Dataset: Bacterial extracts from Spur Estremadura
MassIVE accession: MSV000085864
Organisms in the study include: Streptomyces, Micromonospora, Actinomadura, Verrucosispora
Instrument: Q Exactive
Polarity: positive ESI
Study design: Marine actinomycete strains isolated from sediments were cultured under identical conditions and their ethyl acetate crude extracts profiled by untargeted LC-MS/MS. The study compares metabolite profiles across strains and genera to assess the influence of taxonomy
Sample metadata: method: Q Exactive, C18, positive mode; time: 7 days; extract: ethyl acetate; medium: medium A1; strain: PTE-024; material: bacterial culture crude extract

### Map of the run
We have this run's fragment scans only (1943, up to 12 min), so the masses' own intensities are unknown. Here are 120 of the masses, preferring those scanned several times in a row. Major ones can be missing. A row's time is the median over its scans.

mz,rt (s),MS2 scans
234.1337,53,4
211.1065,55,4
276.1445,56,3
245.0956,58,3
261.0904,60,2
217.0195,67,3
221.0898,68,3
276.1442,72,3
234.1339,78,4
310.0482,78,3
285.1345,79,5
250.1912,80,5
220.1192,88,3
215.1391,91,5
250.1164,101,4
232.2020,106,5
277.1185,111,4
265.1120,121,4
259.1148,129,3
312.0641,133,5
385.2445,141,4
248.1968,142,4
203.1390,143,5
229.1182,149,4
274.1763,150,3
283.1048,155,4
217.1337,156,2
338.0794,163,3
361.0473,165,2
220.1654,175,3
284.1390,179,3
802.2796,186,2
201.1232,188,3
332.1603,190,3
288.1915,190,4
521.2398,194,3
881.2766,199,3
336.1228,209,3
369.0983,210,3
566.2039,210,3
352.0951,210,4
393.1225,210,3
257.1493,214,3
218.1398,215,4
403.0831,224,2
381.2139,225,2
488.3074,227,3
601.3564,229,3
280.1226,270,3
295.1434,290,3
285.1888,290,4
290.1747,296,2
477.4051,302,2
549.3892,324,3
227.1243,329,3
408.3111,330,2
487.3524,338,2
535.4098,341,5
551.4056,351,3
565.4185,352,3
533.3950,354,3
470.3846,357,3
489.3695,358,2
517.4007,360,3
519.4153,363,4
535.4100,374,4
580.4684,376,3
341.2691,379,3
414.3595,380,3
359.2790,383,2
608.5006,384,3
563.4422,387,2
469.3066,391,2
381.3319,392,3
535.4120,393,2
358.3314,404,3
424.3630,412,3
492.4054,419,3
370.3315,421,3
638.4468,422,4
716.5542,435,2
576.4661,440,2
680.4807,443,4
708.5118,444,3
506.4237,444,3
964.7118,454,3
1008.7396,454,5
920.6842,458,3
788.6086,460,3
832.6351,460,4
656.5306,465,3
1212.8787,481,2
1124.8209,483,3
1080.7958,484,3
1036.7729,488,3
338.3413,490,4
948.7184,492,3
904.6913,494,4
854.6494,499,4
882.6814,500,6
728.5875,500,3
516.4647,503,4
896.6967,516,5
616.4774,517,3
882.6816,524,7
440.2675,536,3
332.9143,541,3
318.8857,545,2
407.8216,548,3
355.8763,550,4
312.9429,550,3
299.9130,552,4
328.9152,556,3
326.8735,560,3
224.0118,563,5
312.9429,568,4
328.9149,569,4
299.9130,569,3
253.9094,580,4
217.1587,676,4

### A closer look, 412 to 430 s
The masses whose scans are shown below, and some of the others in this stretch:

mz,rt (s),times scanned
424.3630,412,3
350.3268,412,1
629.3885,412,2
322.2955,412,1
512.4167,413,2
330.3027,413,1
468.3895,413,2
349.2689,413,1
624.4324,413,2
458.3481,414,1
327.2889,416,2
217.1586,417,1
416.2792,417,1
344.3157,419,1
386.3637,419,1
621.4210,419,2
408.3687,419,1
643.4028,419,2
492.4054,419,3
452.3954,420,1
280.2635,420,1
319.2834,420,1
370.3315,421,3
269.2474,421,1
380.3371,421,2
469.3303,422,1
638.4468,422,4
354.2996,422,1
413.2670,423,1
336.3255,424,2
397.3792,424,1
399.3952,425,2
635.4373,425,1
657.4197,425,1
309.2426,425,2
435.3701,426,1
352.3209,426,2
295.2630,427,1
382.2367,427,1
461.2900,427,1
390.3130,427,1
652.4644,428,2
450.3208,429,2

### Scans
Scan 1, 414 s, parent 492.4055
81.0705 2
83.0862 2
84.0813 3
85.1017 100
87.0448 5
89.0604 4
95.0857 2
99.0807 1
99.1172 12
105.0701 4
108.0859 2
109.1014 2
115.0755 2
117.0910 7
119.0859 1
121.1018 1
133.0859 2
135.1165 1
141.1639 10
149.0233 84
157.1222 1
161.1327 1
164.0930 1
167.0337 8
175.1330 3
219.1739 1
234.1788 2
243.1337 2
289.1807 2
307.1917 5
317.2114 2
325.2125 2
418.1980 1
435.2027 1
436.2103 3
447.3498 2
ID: C30H54NO4+; most likely C30H50O4 as [M+NH4]+. No structure assigned.
Annotated peaks:
85.1017 C6H13+
87.0448 C4H7O2+
99.1172 C7H15+
117.0910 C6H13O2+
141.1639 C10H21+
149.0233 C8H5O3+
167.0337 C8H7O4+
307.1917 C18H27O4+
Possible structures for C30H50O4 [M+NH4]+ (probability):
Diundecyl phthalate, CCCCCCCCCCCOC(=O)c1ccccc1C(=O)OCCCCCCCCCCC 0.04
bis(9-methyldecyl) benzene-1,4-dicarboxylate, CC(C)CCCCCCCCOC(=O)c1ccc(C(=O)OCCCCCCCCC(C)C)cc1 0.03
CCCCCCCCCCCCOC(=O)c1ccc(C(=O)OCCCCCCCCCC)cc1 (in silico) 0.03
other 0.90

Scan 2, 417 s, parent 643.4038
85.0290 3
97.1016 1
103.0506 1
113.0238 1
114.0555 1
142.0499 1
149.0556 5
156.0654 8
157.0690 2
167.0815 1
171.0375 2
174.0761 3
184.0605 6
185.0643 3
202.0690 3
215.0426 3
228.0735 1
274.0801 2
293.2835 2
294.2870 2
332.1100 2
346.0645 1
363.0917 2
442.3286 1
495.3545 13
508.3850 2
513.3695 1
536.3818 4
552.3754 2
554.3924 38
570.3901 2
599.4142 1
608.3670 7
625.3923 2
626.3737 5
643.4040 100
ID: [M+Na]+ of C33H56N4O7; probably Rakicidin B, C=C1C=CC(=O)N(C)CC(=O)NC(C(O)C(N)=O)C(=O)OC(C(C)CCCCCCCCCCCCC(C)C)C(C)C(=O)N1 or a near isomer.
Annotated peaks:
85.0290 C4H5O2+
149.0556 C4H9N2O4+
156.0654 C7H10NO3+
171.0375 C4H8N2NaO4+
174.0761 C7H12NO4+
184.0605 C8H10NO4+
202.0690 C6H13NNaO5+
215.0426 C9H8N2NaO3+
274.0801 C11H13N3NaO4+
293.2835 C20H37O+
294.2870 C16H37N3Na+
332.1100 C15H19NNaO6+
363.0917 C13H16N4NaO7+
536.3818 C31H51N3NaO3+
552.3754 C31H51N3NaO4+
625.3923 C33H54N4NaO6+
643.4040 C33H56N4NaO7+ precursor
Possible structures for C33H56N4O7 [M+Na]+ (probability):
Rakicidin B, C=C1C=CC(=O)N(C)CC(=O)NC(C(O)C(N)=O)C(=O)OC(C(C)CCCCCCCCCCCCC(C)C)C(C)C(=O)N1 0.32
Rakicidin I, C=C1C=CC(=O)N(C)CC(=O)NC(C(O)C(N)=O)C(=O)OC(C(C)CCCCCCCCCCCCCCC)C(C)C(=O)N1 0.08
other 0.60

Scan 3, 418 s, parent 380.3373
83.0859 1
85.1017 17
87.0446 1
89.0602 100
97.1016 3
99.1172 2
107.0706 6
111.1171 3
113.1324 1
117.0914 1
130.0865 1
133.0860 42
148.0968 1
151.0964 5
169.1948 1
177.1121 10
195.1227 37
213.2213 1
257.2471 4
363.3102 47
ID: [M+NH4]+ of C20H42O5; probably 3,6,9,12-Tetraoxatetracosan-1-ol, CCCCCCCCCCCCOCCOCCOCCOCCO or a near isomer.
Annotated peaks:
85.1017 C6H13+
107.0706 C4H11O3+
151.0964 C6H15O4+
195.1227 C8H19O5+
363.3102 C20H43O5+

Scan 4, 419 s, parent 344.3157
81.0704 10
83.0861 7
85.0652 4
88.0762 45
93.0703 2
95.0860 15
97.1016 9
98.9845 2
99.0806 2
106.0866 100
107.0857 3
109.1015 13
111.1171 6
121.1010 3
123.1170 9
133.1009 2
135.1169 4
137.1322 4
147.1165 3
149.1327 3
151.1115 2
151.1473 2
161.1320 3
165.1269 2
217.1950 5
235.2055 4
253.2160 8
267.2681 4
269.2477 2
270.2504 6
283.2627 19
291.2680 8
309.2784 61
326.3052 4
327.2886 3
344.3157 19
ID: The ion is C20H42NO3+.
Annotated peaks:
81.0704 C6H9+
83.0861 C6H11+
88.0762 C4H10NO+
95.0860 C7H11+
97.1016 C7H13+
106.0866 C4H12NO2+
109.1015 C8H13+
111.1171 C8H15+
123.1170 C9H15+
135.1169 C10H15+
137.1322 C10H17+
283.2627 C18H35O2+
291.2680 C20H35O+
309.2784 C20H37O2+
326.3052 C20H40NO2+
344.3157 C20H42NO3+ precursor
Possible structures for C20H41NO3 [M+H]+ (probability):
N,N-bis(2-hydroxyethyl)hexadecanamide, CCCCCCCCCCCCCCCC(=O)N(CCO)CCO 0.24
other 0.76

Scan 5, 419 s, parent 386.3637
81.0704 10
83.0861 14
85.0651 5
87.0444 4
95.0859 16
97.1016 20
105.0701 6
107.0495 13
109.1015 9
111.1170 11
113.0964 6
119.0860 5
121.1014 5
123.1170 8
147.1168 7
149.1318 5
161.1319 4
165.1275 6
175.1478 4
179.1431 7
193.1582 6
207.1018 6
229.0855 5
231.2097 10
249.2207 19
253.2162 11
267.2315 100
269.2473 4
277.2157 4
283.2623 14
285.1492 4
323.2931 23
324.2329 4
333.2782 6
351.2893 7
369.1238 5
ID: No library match. Candidate ion formulas, none certain: C23H48NO3+, score 0.39. Small ions: 149.1318 C11H17+, 147.1168 C11H15+, 123.1170 C9H15+, 121.1014 C9H13+, 119.0860 C9H11+, 113.0964 C7H13O+, 111.1170 C8H15+, 109.1015 C8H13+, 107.0495 C7H7O+, 105.0701 C8H9+, 97.1016 C7H13+, 95.0859 C7H11+, 83.0861 C6H11+, 81.0704 C6H9+.

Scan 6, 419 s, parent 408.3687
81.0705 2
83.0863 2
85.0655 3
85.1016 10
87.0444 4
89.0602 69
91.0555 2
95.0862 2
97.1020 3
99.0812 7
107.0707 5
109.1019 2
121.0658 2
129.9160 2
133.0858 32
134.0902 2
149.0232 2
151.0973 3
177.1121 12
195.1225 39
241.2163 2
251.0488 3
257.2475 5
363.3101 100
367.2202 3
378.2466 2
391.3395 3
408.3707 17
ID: Tentatively 2-[2-[2-(2-tetradecoxyethoxy)ethoxy]ethoxy]ethanol, CCCCCCCCCCCCCCOCCOCCOCCOCCO or a related isomer (C22H46O5, [M+NH4]+).
Annotated peaks:
85.1016 C6H13+
99.0812 C6H11O+
107.0707 C4H11O3+
195.1225 C8H19O5+
363.3101 C20H43O5+
408.3707 C22H50NO5+ precursor
Possible structures for C22H46O5 [M+NH4]+ (probability):
2-[2-[2-(2-tetradecoxyethoxy)ethoxy]ethoxy]ethanol, CCCCCCCCCCCCCCOCCOCCOCCOCCO 0.24
other 0.76

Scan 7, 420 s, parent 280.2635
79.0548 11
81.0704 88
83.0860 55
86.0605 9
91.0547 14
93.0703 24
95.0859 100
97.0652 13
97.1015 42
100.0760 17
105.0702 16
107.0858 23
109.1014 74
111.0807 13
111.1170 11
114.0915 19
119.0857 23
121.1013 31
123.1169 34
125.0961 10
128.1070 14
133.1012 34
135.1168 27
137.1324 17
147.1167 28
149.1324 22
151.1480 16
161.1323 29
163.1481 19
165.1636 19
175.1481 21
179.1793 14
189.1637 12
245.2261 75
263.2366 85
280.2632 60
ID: The ion is C18H34NO+.
Annotated peaks:
79.0548 C6H7+
81.0704 C6H9+
83.0860 C6H11+
86.0605 C4H8NO+
91.0547 C7H7+
93.0703 C7H9+
95.0859 C7H11+
97.0652 C6H9O+
97.1015 C7H13+
100.0760 C5H10NO+
105.0702 C8H9+
107.0858 C8H11+
109.1014 C8H13+
111.0807 C7H11O+
111.1170 C8H15+
114.0915 C6H12NO+
119.0857 C9H11+
121.1013 C9H13+
123.1169 C9H15+
125.0961 C8H13O+
128.1070 C7H14NO+
133.1012 C10H13+
135.1168 C10H15+
137.1324 C10H17+
147.1167 C11H15+
149.1324 C11H17+
151.1480 C11H19+
163.1481 C12H19+
165.1636 C12H21+
179.1793 C13H23+
245.2261 C18H29+
263.2366 C18H31O+
280.2632 C18H34NO+ precursor

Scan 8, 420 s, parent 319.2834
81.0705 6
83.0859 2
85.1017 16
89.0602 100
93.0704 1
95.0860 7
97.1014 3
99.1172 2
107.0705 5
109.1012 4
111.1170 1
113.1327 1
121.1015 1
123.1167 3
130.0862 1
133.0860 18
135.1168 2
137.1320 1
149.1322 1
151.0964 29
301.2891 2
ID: Formula C18H38O4, ion [M+H]+. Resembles Triethylene Glycol Monododecyl Ether (CCCCCCCCCCCCOCCOCCOCCO) but not peak for peak; possibly an isomer. The spectrum does not place double bonds or branches.
Annotated peaks:
85.1017 C6H13+
97.1014 C7H13+
99.1172 C7H15+
107.0705 C4H11O3+
111.1170 C8H15+
113.1327 C8H17+
151.0964 C6H15O4+

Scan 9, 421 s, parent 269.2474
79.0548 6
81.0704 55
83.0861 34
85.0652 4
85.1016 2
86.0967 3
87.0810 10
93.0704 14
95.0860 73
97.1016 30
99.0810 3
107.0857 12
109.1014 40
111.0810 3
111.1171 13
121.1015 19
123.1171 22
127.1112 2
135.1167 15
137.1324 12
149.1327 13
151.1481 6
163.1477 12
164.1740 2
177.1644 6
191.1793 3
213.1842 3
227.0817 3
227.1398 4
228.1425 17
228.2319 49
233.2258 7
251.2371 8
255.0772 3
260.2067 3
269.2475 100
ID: C17H33O2+; most likely C17H32O2 as [M+H]+. No structure assigned.
Annotated peaks:
79.0548 C6H7+
81.0704 C6H9+
83.0861 C6H11+
85.0652 C5H9O+
87.0810 C5H11O+
93.0704 C7H9+
95.0860 C7H11+
97.1016 C7H13+
107.0857 C8H11+
109.1014 C8H13+
111.1171 C8H15+
121.1015 C9H13+
123.1171 C9H15+
135.1167 C10H15+
137.1324 C10H17+
151.1481 C11H19+
191.1793 C14H23+
233.2258 C17H29+
251.2371 C17H31O+
269.2475 C17H33O2+ precursor

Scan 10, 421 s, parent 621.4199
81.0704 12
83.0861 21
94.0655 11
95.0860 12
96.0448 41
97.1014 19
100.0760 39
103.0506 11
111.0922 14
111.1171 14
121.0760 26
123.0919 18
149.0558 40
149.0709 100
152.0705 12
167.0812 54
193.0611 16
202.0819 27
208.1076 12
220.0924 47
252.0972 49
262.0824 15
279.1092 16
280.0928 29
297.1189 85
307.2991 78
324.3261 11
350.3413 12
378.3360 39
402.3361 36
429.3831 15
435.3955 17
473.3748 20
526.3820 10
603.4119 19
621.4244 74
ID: Elutes with scan 2, and the two masses fit one molecule, C33H56N4O7, as [M+Na]+ there and [M+H]+ here. Putatively Rakicidin B (C33H56N4O7, [M+H]+): C=C1C=CC(=O)N(C)CC(=O)NC(C(O)C(N)=O)C(=O)OC(C(C)CCCCCCCCCCCCC(C)C)C(C)C(=O)N1 Could also be CC1=NC(=O)C(C)C(C(C)CCCCCCCCCCCCC(C)C)OC(=O)C(C(O)C(N)=O)NC(=O)CN(C)C(=O)C=C1.
Annotated peaks:
81.0704 C6H9+
83.0861 C6H11+
94.0655 C6H8N+
95.0860 C7H11+
96.0448 C5H6NO+
97.1014 C7H13+
103.0506 C3H7N2O2+
111.1171 C8H15+
121.0760 C7H9N2+
123.0919 C7H11N2+
149.0558 C4H9N2O4+
149.0709 C8H9N2O+
152.0705 C8H10NO2+
167.0812 C8H11N2O2+
193.0611 C9H9N2O3+
202.0819 C7H12N3O4+
220.0924 C7H14N3O5+
252.0972 C11H14N3O4+
262.0824 C12H12N3O4+
279.1092 C12H15N4O4+
280.0928 C12H14N3O5+
297.1189 C12H17N4O5+
307.2991 C21H39O+
324.3261 C21H42NO+
350.3413 C23H44NO+
378.3360 C24H44NO2+
402.3361 C26H44NO2+
429.3831 C28H49N2O+
435.3955 C27H51N2O2+
473.3748 C29H49N2O3+
621.4244 C33H57N4O7+ precursor

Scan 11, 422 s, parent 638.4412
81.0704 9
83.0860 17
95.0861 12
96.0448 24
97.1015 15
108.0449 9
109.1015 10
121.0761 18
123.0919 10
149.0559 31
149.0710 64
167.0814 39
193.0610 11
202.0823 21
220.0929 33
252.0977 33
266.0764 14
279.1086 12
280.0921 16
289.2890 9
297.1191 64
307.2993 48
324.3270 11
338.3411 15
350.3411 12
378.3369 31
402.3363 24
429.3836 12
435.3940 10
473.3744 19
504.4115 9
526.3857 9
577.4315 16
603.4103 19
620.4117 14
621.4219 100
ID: Comes out with scan 2, and together they fit one molecule, C33H56N4O7, as [M+Na]+ there and [M+NH4]+ here. From this scan alone: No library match. No formula scored well. Small ions: 123.0919 C7H11N2+, 121.0761 C7H9N2+, 109.1015 C8H13+, 108.0449 C6H6NO+, 97.1015 C7H13+, 96.0448 C5H6NO+, 95.0861 C7H11+, 83.0860 C6H11+, 81.0704 C6H9+.

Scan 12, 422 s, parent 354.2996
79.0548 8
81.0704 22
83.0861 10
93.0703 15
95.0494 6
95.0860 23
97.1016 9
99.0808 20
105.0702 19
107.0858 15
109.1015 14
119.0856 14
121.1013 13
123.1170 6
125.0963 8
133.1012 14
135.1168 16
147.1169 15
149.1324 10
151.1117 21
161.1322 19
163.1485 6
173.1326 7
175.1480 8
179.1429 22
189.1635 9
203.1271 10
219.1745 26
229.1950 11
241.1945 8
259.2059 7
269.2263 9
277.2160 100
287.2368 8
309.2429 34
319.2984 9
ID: A weak lead: FA 21:3;O, C21H36O3, [M+NH4]+.
Annotated peaks:
79.0548 C6H7+
81.0704 C6H9+
83.0861 C6H11+
93.0703 C7H9+
95.0494 C6H7O+
95.0860 C7H11+
97.1016 C7H13+
99.0808 C6H11O+
105.0702 C8H9+
107.0858 C8H11+
109.1015 C8H13+
119.0856 C9H11+
121.1013 C9H13+
123.1170 C9H15+
125.0963 C8H13O+
133.1012 C10H13+
135.1168 C10H15+
147.1169 C11H15+
149.1324 C11H17+
151.1117 C10H15O+
161.1322 C12H17+
163.1485 C12H19+
173.1326 C13H17+
175.1480 C13H19+
179.1429 C12H19O+
189.1635 C14H21+
241.1945 C18H25+
259.2059 C18H27O+
269.2263 C20H29+
277.2160 C18H29O2+
287.2368 C20H31O+
309.2429 C19H33O3+

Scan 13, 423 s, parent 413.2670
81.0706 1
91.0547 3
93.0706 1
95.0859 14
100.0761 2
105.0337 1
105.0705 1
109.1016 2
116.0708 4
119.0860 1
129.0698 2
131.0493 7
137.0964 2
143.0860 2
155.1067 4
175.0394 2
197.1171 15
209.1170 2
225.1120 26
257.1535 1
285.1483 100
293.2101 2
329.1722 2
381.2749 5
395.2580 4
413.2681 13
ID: Ion formula probably C26H37O4+.
Annotated peaks:
95.0859 C7H11+
131.0493 C9H7O+
197.1171 C11H17O3+
225.1120 C12H17O4+
285.1483 C18H21O3+
395.2580 C26H35O3+
413.2681 C26H37O4+ precursor

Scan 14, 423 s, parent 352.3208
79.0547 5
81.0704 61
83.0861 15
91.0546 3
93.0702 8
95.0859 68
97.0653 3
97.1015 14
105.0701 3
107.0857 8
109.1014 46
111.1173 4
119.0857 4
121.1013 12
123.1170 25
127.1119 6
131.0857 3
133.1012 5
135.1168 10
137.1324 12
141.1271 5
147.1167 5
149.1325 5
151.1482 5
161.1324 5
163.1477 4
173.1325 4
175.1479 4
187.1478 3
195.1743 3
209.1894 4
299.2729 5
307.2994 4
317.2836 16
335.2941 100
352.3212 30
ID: The ion is C22H42NO2+.
Annotated peaks:
79.0547 C6H7+
81.0704 C6H9+
83.0861 C6H11+
93.0702 C7H9+
95.0859 C7H11+
97.1015 C7H13+
107.0857 C8H11+
109.1014 C8H13+
111.1173 C8H15+
121.1013 C9H13+
123.1170 C9H15+
127.1119 C8H15O+
133.1012 C10H13+
135.1168 C10H15+
137.1324 C10H17+
141.1271 C9H17O+
147.1167 C11H15+
149.1325 C11H17+
151.1482 C11H19+
161.1324 C12H17+
173.1325 C13H17+
175.1479 C13H19+
299.2729 C22H35+
307.2994 C21H39O+
317.2836 C22H37O+
335.2941 C22H39O2+
352.3212 C22H42NO2+ precursor

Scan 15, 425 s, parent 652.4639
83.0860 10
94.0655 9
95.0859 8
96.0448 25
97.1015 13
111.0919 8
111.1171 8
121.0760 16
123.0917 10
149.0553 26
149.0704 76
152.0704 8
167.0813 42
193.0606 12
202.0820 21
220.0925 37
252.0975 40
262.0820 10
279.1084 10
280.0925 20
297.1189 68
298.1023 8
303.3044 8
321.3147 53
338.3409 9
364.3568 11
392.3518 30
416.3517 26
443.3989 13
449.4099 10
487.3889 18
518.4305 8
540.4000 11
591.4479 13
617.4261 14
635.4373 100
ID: Ion formula probably C34H62N5O7+. Another ion of the same compound would help confirm this.
Annotated peaks:
83.0860 C6H11+
94.0655 C6H8N+
95.0859 C7H11+
96.0448 C5H6NO+
97.1015 C7H13+
111.0919 C6H11N2+
111.1171 C8H15+
121.0760 C7H9N2+
123.0917 C7H11N2+
149.0553 C4H9N2O4+
149.0704 C8H9N2O+
152.0704 C8H10NO2+
167.0813 C8H11N2O2+
193.0606 C9H9N2O3+
202.0820 C7H12N3O4+
220.0925 C7H14N3O5+
252.0975 C11H14N3O4+
262.0820 C12H12N3O4+
279.1084 C12H15N4O4+
280.0925 C12H14N3O5+
297.1189 C12H17N4O5+
298.1023 C12H16N3O6+
303.3044 C22H39+
321.3147 C22H41O+
338.3409 C22H44NO+
364.3568 C24H46NO+
392.3518 C25H46NO2+
416.3517 C27H46NO2+
443.3989 C29H51N2O+
449.4099 C28H53N2O2+
487.3889 C30H51N2O3+
540.4000 C29H54N3O6+
591.4479 C33H59N4O5+
617.4261 C34H57N4O6+
635.4373 C34H59N4O7+

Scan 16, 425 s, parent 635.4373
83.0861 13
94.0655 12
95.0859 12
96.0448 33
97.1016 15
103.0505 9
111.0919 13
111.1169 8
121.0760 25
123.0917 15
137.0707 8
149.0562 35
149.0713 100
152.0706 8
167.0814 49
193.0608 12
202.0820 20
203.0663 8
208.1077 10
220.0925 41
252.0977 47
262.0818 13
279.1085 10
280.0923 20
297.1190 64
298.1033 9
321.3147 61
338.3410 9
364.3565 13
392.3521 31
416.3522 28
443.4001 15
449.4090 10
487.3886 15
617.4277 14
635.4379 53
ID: The ion is C34H59N4O7+.
Annotated peaks:
83.0861 C6H11+
94.0655 C6H8N+
95.0859 C7H11+
96.0448 C5H6NO+
97.1016 C7H13+
103.0505 C3H7N2O2+
111.0919 C6H11N2+
111.1169 C8H15+
121.0760 C7H9N2+
123.0917 C7H11N2+
137.0707 C7H9N2O+
149.0562 C4H9N2O4+
149.0713 C8H9N2O+
152.0706 C8H10NO2+
167.0814 C8H11N2O2+
193.0608 C9H9N2O3+
202.0820 C7H12N3O4+
203.0663 C7H11N2O5+
208.1077 C10H14N3O2+
220.0925 C7H14N3O5+
252.0977 C11H14N3O4+
262.0818 C12H12N3O4+
279.1085 C12H15N4O4+
280.0923 C12H14N3O5+
297.1190 C12H17N4O5+
298.1033 C12H16N3O6+
321.3147 C22H41O+
338.3410 C22H44NO+
364.3565 C24H46NO+
392.3521 C25H46NO2+
416.3522 C27H46NO2+
443.4001 C29H51N2O+
449.4090 C28H53N2O2+
487.3886 C30H51N2O3+
617.4277 C34H57N4O6+
635.4379 C34H59N4O7+ precursor

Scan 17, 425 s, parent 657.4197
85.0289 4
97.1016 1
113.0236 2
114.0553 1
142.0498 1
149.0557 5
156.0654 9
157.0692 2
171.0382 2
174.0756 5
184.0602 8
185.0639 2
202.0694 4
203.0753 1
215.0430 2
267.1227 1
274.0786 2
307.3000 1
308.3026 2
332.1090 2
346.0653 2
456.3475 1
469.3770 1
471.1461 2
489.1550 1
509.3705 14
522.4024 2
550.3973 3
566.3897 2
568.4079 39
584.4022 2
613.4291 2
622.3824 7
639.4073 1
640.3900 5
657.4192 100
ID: C34H58N4NaO7+; most likely C34H58N4O7 as [M+Na]+. No structure assigned. Another ion of the same compound would help confirm this.
Annotated peaks:
85.0289 C4H5O2+
113.0236 C5H5O3+
149.0557 C4H9N2O4+
156.0654 C7H10NO3+
171.0382 C4H8N2NaO4+
174.0756 C7H12NO4+
184.0602 C8H10NO4+
202.0694 C6H13NNaO5+
215.0430 C9H8N2NaO3+
274.0786 C11H13N3NaO4+
308.3026 C17H39N3Na+
522.4024 C31H53N3NaO2+
550.3973 C32H53N3NaO3+
584.4022 C32H55N3NaO5+
613.4291 C33H58N4NaO5+
640.3900 C34H55N3NaO7+
657.4192 C34H58N4NaO7+ precursor

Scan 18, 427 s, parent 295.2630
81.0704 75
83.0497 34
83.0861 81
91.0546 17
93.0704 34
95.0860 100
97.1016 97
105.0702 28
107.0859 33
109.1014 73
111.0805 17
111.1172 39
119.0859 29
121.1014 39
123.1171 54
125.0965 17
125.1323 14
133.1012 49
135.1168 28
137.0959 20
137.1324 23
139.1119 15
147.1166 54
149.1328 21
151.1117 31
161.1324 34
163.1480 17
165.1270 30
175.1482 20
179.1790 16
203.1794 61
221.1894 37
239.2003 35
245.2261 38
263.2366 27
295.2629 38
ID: The ion is C19H35O2+. Class: Fatty Acyls.
Annotated peaks:
81.0704 C6H9+
83.0497 C5H7O+
83.0861 C6H11+
91.0546 C7H7+
93.0704 C7H9+
95.0860 C7H11+
97.1016 C7H13+
105.0702 C8H9+
107.0859 C8H11+
109.1014 C8H13+
111.0805 C7H11O+
111.1172 C8H15+
119.0859 C9H11+
121.1014 C9H13+
123.1171 C9H15+
125.0965 C8H13O+
125.1323 C9H17+
133.1012 C10H13+
135.1168 C10H15+
137.0959 C9H13O+
137.1324 C10H17+
139.1119 C9H15O+
147.1166 C11H15+
149.1328 C11H17+
151.1117 C10H15O+
161.1324 C12H17+
163.1480 C12H19+
165.1270 C11H17O+
179.1790 C13H23+
221.1894 C15H25O+
239.2003 C15H27O2+
245.2261 C18H29+
263.2366 C18H31O+
295.2629 C19H35O2+ precursor

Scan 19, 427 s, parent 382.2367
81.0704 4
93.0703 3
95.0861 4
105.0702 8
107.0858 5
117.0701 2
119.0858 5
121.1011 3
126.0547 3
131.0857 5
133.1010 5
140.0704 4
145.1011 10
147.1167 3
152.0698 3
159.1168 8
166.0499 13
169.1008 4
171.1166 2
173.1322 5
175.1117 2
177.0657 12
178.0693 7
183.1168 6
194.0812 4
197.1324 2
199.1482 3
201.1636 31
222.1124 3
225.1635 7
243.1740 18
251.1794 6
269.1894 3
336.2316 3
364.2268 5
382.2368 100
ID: Ion formula probably C24H32NO3+.
Annotated peaks:
81.0704 C6H9+
93.0703 C7H9+
95.0861 C7H11+
105.0702 C8H9+
107.0858 C8H11+
117.0701 C9H9+
119.0858 C9H11+
121.1011 C9H13+
126.0547 C6H8NO2+
131.0857 C10H11+
133.1010 C10H13+
140.0704 C7H10NO2+
145.1011 C11H13+
147.1167 C11H15+
152.0698 C8H10NO2+
159.1168 C12H15+
166.0499 C8H8NO3+
169.1008 C13H13+
171.1166 C13H15+
173.1322 C13H17+
175.1117 C12H15O+
183.1168 C14H15+
194.0812 C10H12NO3+
197.1324 C15H17+
199.1482 C15H19+
201.1636 C15H21+
222.1124 C12H16NO3+
225.1635 C17H21+
243.1740 C17H23O+
251.1794 C19H23+
269.1894 C19H25O+
336.2316 C23H30NO+
364.2268 C24H30NO2+
382.2368 C24H32NO3+ precursor

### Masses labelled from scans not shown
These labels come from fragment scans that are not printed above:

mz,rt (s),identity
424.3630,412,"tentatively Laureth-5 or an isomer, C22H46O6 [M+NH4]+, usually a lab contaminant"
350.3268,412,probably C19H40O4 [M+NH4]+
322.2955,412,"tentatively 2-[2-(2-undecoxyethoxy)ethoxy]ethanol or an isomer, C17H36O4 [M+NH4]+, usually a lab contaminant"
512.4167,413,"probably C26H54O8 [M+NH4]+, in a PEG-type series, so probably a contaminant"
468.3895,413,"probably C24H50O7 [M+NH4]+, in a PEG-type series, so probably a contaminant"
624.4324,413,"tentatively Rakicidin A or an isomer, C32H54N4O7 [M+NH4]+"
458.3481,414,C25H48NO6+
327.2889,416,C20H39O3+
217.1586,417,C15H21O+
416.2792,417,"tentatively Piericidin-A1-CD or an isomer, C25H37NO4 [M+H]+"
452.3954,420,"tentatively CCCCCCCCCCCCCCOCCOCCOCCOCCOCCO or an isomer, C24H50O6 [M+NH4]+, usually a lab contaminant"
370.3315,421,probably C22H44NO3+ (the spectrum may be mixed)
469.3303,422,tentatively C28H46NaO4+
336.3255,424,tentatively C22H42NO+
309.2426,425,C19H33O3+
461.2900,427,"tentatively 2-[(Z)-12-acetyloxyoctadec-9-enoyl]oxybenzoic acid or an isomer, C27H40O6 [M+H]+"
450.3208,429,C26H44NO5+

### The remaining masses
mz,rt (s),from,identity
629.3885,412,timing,probably [M+Na]+ of the molecule that gives 624.4324 (tentatively Rakicidin A or an isomer)
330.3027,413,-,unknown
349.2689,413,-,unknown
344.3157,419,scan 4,C20H42NO3+
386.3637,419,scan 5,unknown
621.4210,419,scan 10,"putatively Rakicidin B or an isomer, C33H56N4O7 [M+H]+"
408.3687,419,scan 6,"tentatively 2-[2-[2-(2-tetradecoxyethoxy)ethoxy]ethoxy]ethanol or an isomer, C22H46O5 [M+NH4]+, usually a lab contaminant"
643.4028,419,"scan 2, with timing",probably [M+Na]+ of the molecule that gives 621.4210 (putatively Rakicidin B or an isomer)
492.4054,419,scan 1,probably C30H50O4 [M+NH4]+
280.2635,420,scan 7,C18H34NO+
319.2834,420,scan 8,"tentatively Triethylene Glycol Monododecyl Ether or an isomer, C18H38O4 [M+H]+, usually a lab contaminant"
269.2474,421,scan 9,probably C17H32O2 [M+H]+
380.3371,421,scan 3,"likely 3,6,9,12-Tetraoxatetracosan-1-ol or an isomer, C20H42O5 [M+NH4]+, usually a lab contaminant"
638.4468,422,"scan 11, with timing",probably [M+NH4]+ of the molecule that gives 621.4210 (putatively Rakicidin B or an isomer)
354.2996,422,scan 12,"tentatively FA 21:3;O, C21H36O3 [M+NH4]+"
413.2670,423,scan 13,tentatively C26H37O4+
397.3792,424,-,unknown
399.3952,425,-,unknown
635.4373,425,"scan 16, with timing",probably [M+H]+ of the molecule that gives 657.4197 (C34H58N4O7)
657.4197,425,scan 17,probably C34H58N4O7 [M+Na]+
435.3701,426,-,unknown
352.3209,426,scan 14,C22H42NO2+
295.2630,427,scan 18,C19H35O2+
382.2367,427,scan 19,tentatively C24H32NO3+
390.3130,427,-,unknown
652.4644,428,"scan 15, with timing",probably [M+NH4]+ of the molecule that gives 657.4197 (C34H58N4O7)

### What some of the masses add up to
- At 413 s, 2 masses probably come from one molecule, tentatively Rakicidin A or an isomer (C32H54N4O7): 624.4324 [M+NH4]+ and 629.3885 [M+Na]+.
- At 419 s, 3 masses probably come from one molecule, putatively Rakicidin B or an isomer (C33H56N4O7): 621.4210 [M+H]+, 643.4028 [M+Na]+ and 638.4468 [M+NH4]+.
- At 425 s, 3 masses probably come from one molecule, C34H58N4O7: 657.4197 [M+Na]+, 635.4373 [M+H]+ and 652.4644 [M+NH4]+.